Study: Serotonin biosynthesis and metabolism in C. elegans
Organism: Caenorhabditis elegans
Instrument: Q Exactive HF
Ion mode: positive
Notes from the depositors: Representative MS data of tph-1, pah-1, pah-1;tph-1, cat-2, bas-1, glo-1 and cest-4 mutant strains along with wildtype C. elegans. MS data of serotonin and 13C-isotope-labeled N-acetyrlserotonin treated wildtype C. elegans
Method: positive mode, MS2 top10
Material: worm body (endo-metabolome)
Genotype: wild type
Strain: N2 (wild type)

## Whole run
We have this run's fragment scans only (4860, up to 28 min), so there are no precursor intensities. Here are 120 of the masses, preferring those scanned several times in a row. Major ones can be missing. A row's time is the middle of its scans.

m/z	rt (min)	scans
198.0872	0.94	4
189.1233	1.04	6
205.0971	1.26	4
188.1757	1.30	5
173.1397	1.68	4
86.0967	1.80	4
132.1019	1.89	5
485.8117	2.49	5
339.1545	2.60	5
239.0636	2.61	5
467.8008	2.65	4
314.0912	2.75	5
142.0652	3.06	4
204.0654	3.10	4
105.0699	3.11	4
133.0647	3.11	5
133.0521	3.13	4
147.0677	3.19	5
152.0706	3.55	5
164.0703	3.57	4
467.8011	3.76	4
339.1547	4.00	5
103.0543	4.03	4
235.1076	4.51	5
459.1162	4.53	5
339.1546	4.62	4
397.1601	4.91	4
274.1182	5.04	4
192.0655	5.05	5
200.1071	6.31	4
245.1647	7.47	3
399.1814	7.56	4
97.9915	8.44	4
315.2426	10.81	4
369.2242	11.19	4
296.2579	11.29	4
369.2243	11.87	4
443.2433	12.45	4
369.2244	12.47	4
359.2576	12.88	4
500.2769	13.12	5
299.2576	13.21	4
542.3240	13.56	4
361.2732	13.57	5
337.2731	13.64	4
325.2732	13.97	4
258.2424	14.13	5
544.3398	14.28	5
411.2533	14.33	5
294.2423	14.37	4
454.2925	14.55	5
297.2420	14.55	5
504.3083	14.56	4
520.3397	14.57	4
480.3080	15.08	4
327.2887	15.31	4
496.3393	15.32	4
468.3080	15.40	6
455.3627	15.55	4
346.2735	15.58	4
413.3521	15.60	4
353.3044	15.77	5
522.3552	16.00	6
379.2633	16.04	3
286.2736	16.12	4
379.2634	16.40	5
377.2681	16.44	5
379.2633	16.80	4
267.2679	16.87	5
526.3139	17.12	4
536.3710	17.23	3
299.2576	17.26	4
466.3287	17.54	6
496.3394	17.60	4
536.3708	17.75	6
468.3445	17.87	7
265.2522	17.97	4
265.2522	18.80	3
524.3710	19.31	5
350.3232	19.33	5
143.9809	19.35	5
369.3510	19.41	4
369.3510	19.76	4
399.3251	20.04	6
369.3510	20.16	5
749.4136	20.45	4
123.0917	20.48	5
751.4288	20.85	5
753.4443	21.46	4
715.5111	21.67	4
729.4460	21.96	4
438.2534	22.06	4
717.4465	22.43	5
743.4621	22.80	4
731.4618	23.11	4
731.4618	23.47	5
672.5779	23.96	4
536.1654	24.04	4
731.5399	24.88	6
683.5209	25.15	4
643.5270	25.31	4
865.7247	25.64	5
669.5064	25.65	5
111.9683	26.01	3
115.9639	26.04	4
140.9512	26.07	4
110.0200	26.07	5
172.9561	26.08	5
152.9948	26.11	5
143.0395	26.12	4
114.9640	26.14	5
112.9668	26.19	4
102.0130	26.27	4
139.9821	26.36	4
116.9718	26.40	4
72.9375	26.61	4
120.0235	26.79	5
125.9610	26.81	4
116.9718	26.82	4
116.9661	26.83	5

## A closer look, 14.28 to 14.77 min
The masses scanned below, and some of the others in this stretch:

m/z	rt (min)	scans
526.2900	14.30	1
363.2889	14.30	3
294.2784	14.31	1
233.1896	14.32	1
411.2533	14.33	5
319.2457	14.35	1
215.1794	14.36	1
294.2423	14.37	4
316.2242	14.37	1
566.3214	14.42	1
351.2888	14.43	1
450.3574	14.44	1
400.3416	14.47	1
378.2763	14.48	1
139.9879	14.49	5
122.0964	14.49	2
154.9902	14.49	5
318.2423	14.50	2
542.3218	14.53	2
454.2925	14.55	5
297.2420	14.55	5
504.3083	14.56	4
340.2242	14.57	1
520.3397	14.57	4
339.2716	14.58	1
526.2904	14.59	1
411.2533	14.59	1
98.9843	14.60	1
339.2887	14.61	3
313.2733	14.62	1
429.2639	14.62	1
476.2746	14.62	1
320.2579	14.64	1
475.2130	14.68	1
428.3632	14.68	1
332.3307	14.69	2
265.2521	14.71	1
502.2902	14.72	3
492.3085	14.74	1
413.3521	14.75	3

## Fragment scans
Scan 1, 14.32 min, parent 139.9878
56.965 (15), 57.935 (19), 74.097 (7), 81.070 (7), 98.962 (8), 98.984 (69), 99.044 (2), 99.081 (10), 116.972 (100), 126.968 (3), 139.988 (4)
Reads as inorganic or metal-containing ion.

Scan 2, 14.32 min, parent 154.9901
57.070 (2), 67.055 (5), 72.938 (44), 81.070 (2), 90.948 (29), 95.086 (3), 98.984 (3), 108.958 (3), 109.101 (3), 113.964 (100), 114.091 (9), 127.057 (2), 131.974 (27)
Reads as inorganic or metal-containing ion.

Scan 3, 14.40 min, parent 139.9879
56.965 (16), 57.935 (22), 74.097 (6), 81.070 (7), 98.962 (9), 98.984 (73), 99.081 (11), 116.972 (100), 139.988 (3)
Reads as inorganic or metal-containing ion.

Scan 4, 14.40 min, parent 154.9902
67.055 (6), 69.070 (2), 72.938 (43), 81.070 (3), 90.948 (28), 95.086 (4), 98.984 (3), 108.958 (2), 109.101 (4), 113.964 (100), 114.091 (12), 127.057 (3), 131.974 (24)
Reads as inorganic or metal-containing ion.

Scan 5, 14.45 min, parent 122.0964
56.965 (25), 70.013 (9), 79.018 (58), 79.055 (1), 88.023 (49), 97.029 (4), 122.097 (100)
Ion formula probably C8H12N+. The call may need more than this one scan. Some main peaks are unassigned, so the spectrum may be mixed.

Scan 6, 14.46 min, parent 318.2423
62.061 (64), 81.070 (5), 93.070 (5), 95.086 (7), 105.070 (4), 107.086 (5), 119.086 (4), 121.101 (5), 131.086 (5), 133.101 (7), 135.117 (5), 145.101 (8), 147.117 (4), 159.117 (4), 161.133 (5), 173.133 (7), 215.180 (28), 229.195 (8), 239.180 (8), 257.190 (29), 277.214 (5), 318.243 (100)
Fragments are those of a N-acylethanolamine. Mass fits NAE 18:5, C20H31NO2, as [M+H]+.
Fragment ions: m/z 318.243 C20H32NO2+ precursor; m/z 257.190 C18H25O+; m/z 239.180 C18H23+; m/z 229.195 C17H25+; m/z 215.180 C16H23+; m/z 173.133 C13H17+; m/z 161.133 C12H17+; m/z 159.117 C12H15+; m/z 147.117 C11H15+; m/z 145.101 C11H13+; m/z 135.117 C10H15+; m/z 133.101 C10H13+; m/z 131.086 C10H11+; m/z 121.101 C9H13+; m/z 119.086 C9H11+; m/z 107.086 C8H11+; m/z 105.070 C8H9+; m/z 95.086 C7H11+; m/z 93.070 C7H9+; m/z 81.070 C6H9+; m/z 62.061 C2H8NO+

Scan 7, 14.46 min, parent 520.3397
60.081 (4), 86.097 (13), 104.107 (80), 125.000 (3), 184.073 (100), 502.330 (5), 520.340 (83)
Level 3: LPC 18:2 | C26H50NO7P | [M+H]+.
Fragment ions: m/z 520.340 C26H51NO7P+ precursor; m/z 502.330 C26H49NO6P+; m/z 184.073 C5H15NO4P+; m/z 104.107 C5H14NO+; m/z 86.097 C5H12N+

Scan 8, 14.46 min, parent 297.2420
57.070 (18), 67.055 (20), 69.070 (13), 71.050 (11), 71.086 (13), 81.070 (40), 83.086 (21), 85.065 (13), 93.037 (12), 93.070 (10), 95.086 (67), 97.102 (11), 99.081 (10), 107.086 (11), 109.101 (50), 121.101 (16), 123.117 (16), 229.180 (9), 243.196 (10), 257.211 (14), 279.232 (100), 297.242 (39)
A weak lead: FA 18:2;O, C18H32O3, [M+H]+.
Fragment ions: m/z 297.242 C18H33O3+ precursor; m/z 279.232 C18H31O2+; m/z 257.211 C15H29O3+; m/z 243.196 C14H27O3+; m/z 229.180 C13H25O3+; m/z 123.117 C9H15+; m/z 121.101 C9H13+; m/z 109.101 C8H13+; m/z 107.086 C8H11+; m/z 99.081 C6H11O+; m/z 97.102 C7H13+; m/z 95.086 C7H11+; m/z 93.070 C7H9+; m/z 85.065 C5H9O+; m/z 83.086 C6H11+; m/z 81.070 C6H9+; m/z 71.086 C5H11+; m/z 71.050 C4H7O+; m/z 69.070 C5H9+; m/z 67.055 C5H7+; m/z 57.070 C4H9+

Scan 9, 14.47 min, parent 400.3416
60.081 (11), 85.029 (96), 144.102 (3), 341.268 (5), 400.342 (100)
The ion is C23H46NO4+. Class: Fatty Acyls.
Fragment ions: m/z 400.342 C23H46NO4+ precursor; m/z 341.268 C20H37O4+; m/z 85.029 C4H5O2+; m/z 60.081 C3H10N+

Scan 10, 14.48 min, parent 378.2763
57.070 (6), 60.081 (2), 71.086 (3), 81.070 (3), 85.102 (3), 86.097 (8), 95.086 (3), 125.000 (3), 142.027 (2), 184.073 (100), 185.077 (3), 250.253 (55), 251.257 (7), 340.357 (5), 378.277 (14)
Low-mass fragments fit 86.097 C5H12N+, 57.070 C4H9+. Candidate ion formulas, none certain: C19H41NO4P+ 0.09.

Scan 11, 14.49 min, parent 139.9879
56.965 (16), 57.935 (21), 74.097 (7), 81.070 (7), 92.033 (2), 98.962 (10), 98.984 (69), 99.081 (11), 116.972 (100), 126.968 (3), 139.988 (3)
Reads as inorganic or metal-containing ion.

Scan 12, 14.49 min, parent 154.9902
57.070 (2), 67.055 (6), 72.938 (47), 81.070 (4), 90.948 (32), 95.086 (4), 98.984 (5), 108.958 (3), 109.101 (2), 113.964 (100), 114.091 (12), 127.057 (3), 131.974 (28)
Reads as inorganic or metal-containing ion.

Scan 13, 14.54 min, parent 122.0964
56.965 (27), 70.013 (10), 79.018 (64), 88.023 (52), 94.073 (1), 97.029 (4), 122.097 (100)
Ion formula probably C8H12N+. The call may need more than this one scan. Some main peaks are unassigned, so the spectrum may be mixed.

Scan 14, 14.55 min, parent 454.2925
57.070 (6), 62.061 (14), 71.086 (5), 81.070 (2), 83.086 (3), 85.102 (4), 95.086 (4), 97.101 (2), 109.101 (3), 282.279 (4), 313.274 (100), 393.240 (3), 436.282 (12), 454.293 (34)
lysophosphatidylethanolamine; LPE 16:0; C21H44NO7P; [M+H]+.
Fragment ions: m/z 454.293 C21H45NO7P+ precursor; m/z 436.282 C21H43NO6P+; m/z 313.274 C19H37O3+; m/z 95.086 C7H11+; m/z 85.102 C6H13+; m/z 71.086 C5H11+; m/z 62.061 C2H8NO+; m/z 57.070 C4H9+

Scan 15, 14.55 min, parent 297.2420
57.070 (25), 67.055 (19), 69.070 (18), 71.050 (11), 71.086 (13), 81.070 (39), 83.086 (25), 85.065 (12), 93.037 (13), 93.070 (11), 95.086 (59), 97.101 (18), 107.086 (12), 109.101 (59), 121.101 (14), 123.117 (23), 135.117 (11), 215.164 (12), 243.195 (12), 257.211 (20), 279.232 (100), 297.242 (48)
The ion is C18H33O3+.
Fragment ions: m/z 297.242 C18H33O3+ precursor; m/z 279.232 C18H31O2+; m/z 257.211 C15H29O3+; m/z 243.195 C14H27O3+; m/z 215.164 C12H23O3+; m/z 135.117 C10H15+; m/z 123.117 C9H15+; m/z 121.101 C9H13+; m/z 109.101 C8H13+; m/z 107.086 C8H11+; m/z 97.101 C7H13+; m/z 95.086 C7H11+; m/z 93.070 C7H9+; m/z 85.065 C5H9O+; m/z 83.086 C6H11+; m/z 81.070 C6H9+; m/z 71.086 C5H11+; m/z 71.050 C4H7O+; m/z 69.070 C5H9+; m/z 67.055 C5H7+; m/z 57.070 C4H9+

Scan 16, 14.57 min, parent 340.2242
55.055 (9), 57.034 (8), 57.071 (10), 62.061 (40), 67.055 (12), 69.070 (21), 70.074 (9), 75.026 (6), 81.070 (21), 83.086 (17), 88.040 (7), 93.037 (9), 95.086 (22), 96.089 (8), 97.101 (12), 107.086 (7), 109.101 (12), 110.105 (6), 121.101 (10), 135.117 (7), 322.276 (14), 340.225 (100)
Comes out with scan 6, and together they fit one molecule, C20H31NO2, as [M+H]+ there and [M+Na]+ here. That would make the ion C20H31NNaO2+.
Fragment ions: m/z 340.225 C20H31NNaO2+ precursor; m/z 135.117 C10H15+; m/z 121.101 C9H13+; m/z 109.101 C8H13+; m/z 107.086 C8H11+; m/z 97.101 C7H13+; m/z 95.086 C7H11+; m/z 88.040 C3H6NO2+; m/z 83.086 C6H11+; m/z 81.070 C6H9+; m/z 69.070 C5H9+; m/z 67.055 C5H7+; m/z 62.061 C2H8NO+; m/z 57.071 C4H9+; m/z 57.034 C3H5O+; m/z 55.055 C4H7+

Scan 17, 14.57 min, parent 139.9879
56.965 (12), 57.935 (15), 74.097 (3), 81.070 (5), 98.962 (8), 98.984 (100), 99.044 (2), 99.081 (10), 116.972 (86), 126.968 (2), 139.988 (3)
Reads as inorganic or metal-containing ion.

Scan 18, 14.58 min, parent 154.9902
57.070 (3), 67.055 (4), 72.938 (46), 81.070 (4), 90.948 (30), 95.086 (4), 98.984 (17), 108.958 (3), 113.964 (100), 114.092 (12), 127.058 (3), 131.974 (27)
Reads as inorganic or metal-containing ion.

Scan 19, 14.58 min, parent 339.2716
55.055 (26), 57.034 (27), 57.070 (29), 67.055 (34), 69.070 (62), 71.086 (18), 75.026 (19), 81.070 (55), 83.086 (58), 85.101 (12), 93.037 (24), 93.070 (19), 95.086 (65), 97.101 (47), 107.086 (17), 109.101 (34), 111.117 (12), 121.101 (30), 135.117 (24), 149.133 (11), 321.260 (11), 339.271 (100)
Precursor ion composition C21H39OS+; no structure assigned.
Fragment ions: m/z 339.271 C21H39OS+ precursor; m/z 321.260 C21H37S+; m/z 149.133 C11H17+; m/z 135.117 C10H15+; m/z 121.101 C9H13+; m/z 111.117 C8H15+; m/z 109.101 C8H13+; m/z 107.086 C8H11+; m/z 97.101 C7H13+; m/z 95.086 C7H11+; m/z 93.070 C7H9+; m/z 93.037 C3H9OS+; m/z 85.101 C6H13+; m/z 83.086 C6H11+; m/z 81.070 C6H9+; m/z 75.026 C3H7S+; m/z 71.086 C5H11+; m/z 69.070 C5H9+; m/z 67.055 C5H7+; m/z 57.070 C4H9+; m/z 57.034 C3H5O+; m/z 55.055 C4H7+

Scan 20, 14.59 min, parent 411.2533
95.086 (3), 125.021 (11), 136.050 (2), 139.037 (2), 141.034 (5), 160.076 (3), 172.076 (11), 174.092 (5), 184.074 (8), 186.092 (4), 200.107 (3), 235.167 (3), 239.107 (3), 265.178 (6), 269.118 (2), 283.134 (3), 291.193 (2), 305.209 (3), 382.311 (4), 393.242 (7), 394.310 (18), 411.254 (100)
Low-mass fragments fit 95.086 C7H11+.

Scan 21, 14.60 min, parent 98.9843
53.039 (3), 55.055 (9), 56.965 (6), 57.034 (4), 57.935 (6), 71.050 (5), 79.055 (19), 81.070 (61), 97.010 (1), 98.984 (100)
Ion formula probably H4O4P+. May be an in-source fragment.

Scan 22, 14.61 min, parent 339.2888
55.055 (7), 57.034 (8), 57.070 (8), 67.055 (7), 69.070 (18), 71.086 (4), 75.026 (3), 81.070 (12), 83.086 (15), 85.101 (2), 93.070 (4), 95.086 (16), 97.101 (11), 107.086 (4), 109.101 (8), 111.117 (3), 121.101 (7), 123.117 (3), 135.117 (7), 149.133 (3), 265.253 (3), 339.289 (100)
The ion is C21H39O3+. Class: Glycerolipids.
Fragment ions: m/z 339.289 C21H39O3+ precursor; m/z 265.253 C18H33O+; m/z 149.133 C11H17+; m/z 135.117 C10H15+; m/z 123.117 C9H15+; m/z 121.101 C9H13+; m/z 111.117 C8H15+; m/z 109.101 C8H13+; m/z 107.086 C8H11+; m/z 97.101 C7H13+; m/z 95.086 C7H11+; m/z 93.070 C7H9+; m/z 85.101 C6H13+; m/z 83.086 C6H11+; m/z 81.070 C6H9+; m/z 71.086 C5H11+; m/z 69.070 C5H9+; m/z 67.055 C5H7+; m/z 57.070 C4H9+; m/z 57.034 C3H5O+; m/z 55.055 C4H7+

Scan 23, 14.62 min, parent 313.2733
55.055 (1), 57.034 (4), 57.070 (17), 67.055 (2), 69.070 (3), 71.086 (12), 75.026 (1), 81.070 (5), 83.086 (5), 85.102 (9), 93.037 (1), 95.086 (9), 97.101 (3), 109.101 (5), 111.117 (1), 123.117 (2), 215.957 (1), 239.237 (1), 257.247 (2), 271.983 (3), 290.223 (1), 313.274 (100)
The ion is C19H37O3+. Class: Glycerolipids.
Fragment ions: m/z 313.274 C19H37O3+ precursor; m/z 257.247 C16H33O2+; m/z 239.237 C16H31O+; m/z 123.117 C9H15+; m/z 111.117 C8H15+; m/z 109.101 C8H13+; m/z 97.101 C7H13+; m/z 95.086 C7H11+; m/z 85.102 C6H13+; m/z 83.086 C6H11+; m/z 81.070 C6H9+; m/z 71.086 C5H11+; m/z 69.070 C5H9+; m/z 67.055 C5H7+; m/z 57.070 C4H9+; m/z 57.034 C3H5O+; m/z 55.055 C4H7+

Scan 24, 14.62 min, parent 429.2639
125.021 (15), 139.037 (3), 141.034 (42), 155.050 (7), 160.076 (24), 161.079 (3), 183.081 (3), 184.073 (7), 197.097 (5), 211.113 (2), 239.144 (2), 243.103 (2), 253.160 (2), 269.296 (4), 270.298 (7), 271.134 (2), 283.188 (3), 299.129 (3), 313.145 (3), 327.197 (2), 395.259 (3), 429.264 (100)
Unassigned.

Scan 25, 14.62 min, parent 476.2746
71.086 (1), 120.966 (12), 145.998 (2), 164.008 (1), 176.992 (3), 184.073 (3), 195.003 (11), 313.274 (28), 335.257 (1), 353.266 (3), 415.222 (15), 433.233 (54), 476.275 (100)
Appears at about the same time as scan 14, and the two masses fit one molecule, C21H44NO7P, as [M+H]+ there and [M+Na]+ here. LPE 16:0, C21H44NO7P, [M+Na]+ (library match). (lysophosphatidylethanolamine).
Fragment ions: m/z 476.275 C21H44NNaO7P+ precursor; m/z 433.233 C19H39NaO7P+; m/z 415.222 C19H37NaO6P+; m/z 353.266 C19H38NaO4+; m/z 335.257 C19H36NaO3+; m/z 313.274 C19H37O3+; m/z 195.003 C3H9NaO6P+; m/z 176.992 C3H7NaO5P+; m/z 164.008 C2H8NNaO4P+; m/z 145.998 C2H6NNaO3P+

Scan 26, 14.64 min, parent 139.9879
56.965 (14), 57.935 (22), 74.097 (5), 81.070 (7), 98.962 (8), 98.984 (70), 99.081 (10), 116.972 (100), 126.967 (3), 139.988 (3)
Reads as inorganic or metal-containing ion.

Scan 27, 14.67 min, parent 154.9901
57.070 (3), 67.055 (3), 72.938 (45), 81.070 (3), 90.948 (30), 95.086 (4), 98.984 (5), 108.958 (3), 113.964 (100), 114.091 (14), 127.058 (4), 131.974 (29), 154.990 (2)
Reads as inorganic or metal-containing ion.

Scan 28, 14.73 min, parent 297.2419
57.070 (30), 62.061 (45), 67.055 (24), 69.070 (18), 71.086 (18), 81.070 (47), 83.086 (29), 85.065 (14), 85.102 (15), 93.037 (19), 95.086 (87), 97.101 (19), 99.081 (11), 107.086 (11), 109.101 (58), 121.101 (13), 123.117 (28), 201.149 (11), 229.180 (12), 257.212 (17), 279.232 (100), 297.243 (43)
A weak lead: FA 18:2;O, C18H32O3, [M+H]+.
Fragment ions: m/z 297.243 C18H33O3+ precursor; m/z 279.232 C18H31O2+; m/z 257.212 C15H29O3+; m/z 229.180 C13H25O3+; m/z 201.149 C11H21O3+; m/z 123.117 C9H15+; m/z 121.101 C9H13+; m/z 109.101 C8H13+; m/z 107.086 C8H11+; m/z 99.081 C6H11O+; m/z 97.101 C7H13+; m/z 95.086 C7H11+; m/z 85.102 C6H13+; m/z 85.065 C5H9O+; m/z 83.086 C6H11+; m/z 81.070 C6H9+; m/z 71.086 C5H11+; m/z 69.070 C5H9+; m/z 67.055 C5H7+; m/z 57.070 C4H9+

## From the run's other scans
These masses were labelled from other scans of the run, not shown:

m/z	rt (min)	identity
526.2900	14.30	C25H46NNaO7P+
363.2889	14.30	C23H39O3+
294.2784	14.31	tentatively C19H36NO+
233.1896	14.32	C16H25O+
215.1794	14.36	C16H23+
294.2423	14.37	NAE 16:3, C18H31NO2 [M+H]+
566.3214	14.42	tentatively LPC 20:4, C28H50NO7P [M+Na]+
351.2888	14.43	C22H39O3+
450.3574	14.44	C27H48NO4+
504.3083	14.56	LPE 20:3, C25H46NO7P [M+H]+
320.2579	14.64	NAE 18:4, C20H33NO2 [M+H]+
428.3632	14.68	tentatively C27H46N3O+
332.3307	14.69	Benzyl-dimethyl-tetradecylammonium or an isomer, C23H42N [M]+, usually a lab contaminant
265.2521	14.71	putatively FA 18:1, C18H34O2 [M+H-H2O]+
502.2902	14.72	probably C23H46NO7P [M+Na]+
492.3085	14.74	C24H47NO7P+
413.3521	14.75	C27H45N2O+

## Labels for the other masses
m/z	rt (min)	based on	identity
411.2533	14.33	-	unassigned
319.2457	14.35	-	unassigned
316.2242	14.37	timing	probably [M+Na]+ of the molecule that gives 294.2423 (NAE 16:3)
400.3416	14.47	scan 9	C23H46NO4+
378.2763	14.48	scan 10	unassigned
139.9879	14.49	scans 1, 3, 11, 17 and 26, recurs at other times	probably an inorganic or metal-containing ion (perhaps background, or a peak's tail)
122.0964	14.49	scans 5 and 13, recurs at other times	tentatively C8H12N+ (the spectrum may be mixed) (perhaps background, or a peak's tail)
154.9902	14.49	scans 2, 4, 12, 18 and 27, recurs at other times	probably an inorganic or metal-containing ion (perhaps background, or a peak's tail)
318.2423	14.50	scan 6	NAE 18:5, C20H31NO2 [M+H]+
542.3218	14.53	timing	probably [M+Na]+ of the molecule that gives 520.3397 (LPC 18:2)
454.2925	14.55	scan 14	LPE 16:0, C21H44NO7P [M+H]+
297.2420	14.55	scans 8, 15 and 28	tentatively FA 18:2;O, C18H32O3 [M+H]+
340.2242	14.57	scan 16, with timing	probably [M+Na]+ of the molecule that gives 318.2423 (NAE 18:5)
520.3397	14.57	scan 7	LPC 18:2, C26H50NO7P [M+H]+
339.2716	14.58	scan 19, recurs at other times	C21H39OS+ (perhaps background, or a peak's tail)
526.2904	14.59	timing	probably [M+Na]+ of the molecule that gives 504.3083 (LPE 20:3)
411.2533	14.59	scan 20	unassigned
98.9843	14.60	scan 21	tentatively H4O4P+
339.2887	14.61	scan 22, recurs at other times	C21H39O3+ (perhaps background, or a peak's tail)
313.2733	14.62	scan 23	C19H37O3+
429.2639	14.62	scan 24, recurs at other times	unassigned (perhaps background, or a peak's tail)
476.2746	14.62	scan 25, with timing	probably [M+Na]+ of the molecule that gives 454.2925 (LPE 16:0)
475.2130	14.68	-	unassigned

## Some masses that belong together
- At 14.37 min, 2 masses probably come from one molecule, NAE 16:3 (C18H31NO2): 294.2423 [M+H]+ and 316.2242 [M+Na]+.
- At 14.50 min, 2 masses probably come from one molecule, NAE 18:5 (C20H31NO2): 318.2423 [M+H]+ and 340.2242 [M+Na]+.
- At 14.55 min, 2 masses probably come from one molecule, LPE 16:0 (C21H44NO7P): 454.2925 [M+H]+ and 476.2746 [M+Na]+.
- At 14.56 min, 2 masses probably come from one molecule, LPE 20:3 (C25H46NO7P): 504.3083 [M+H]+ and 526.2904 [M+Na]+.
- At 14.57 min, 2 masses probably come from one molecule, LPC 18:2 (C26H50NO7P): 520.3397 [M+H]+ and 542.3218 [M+Na]+.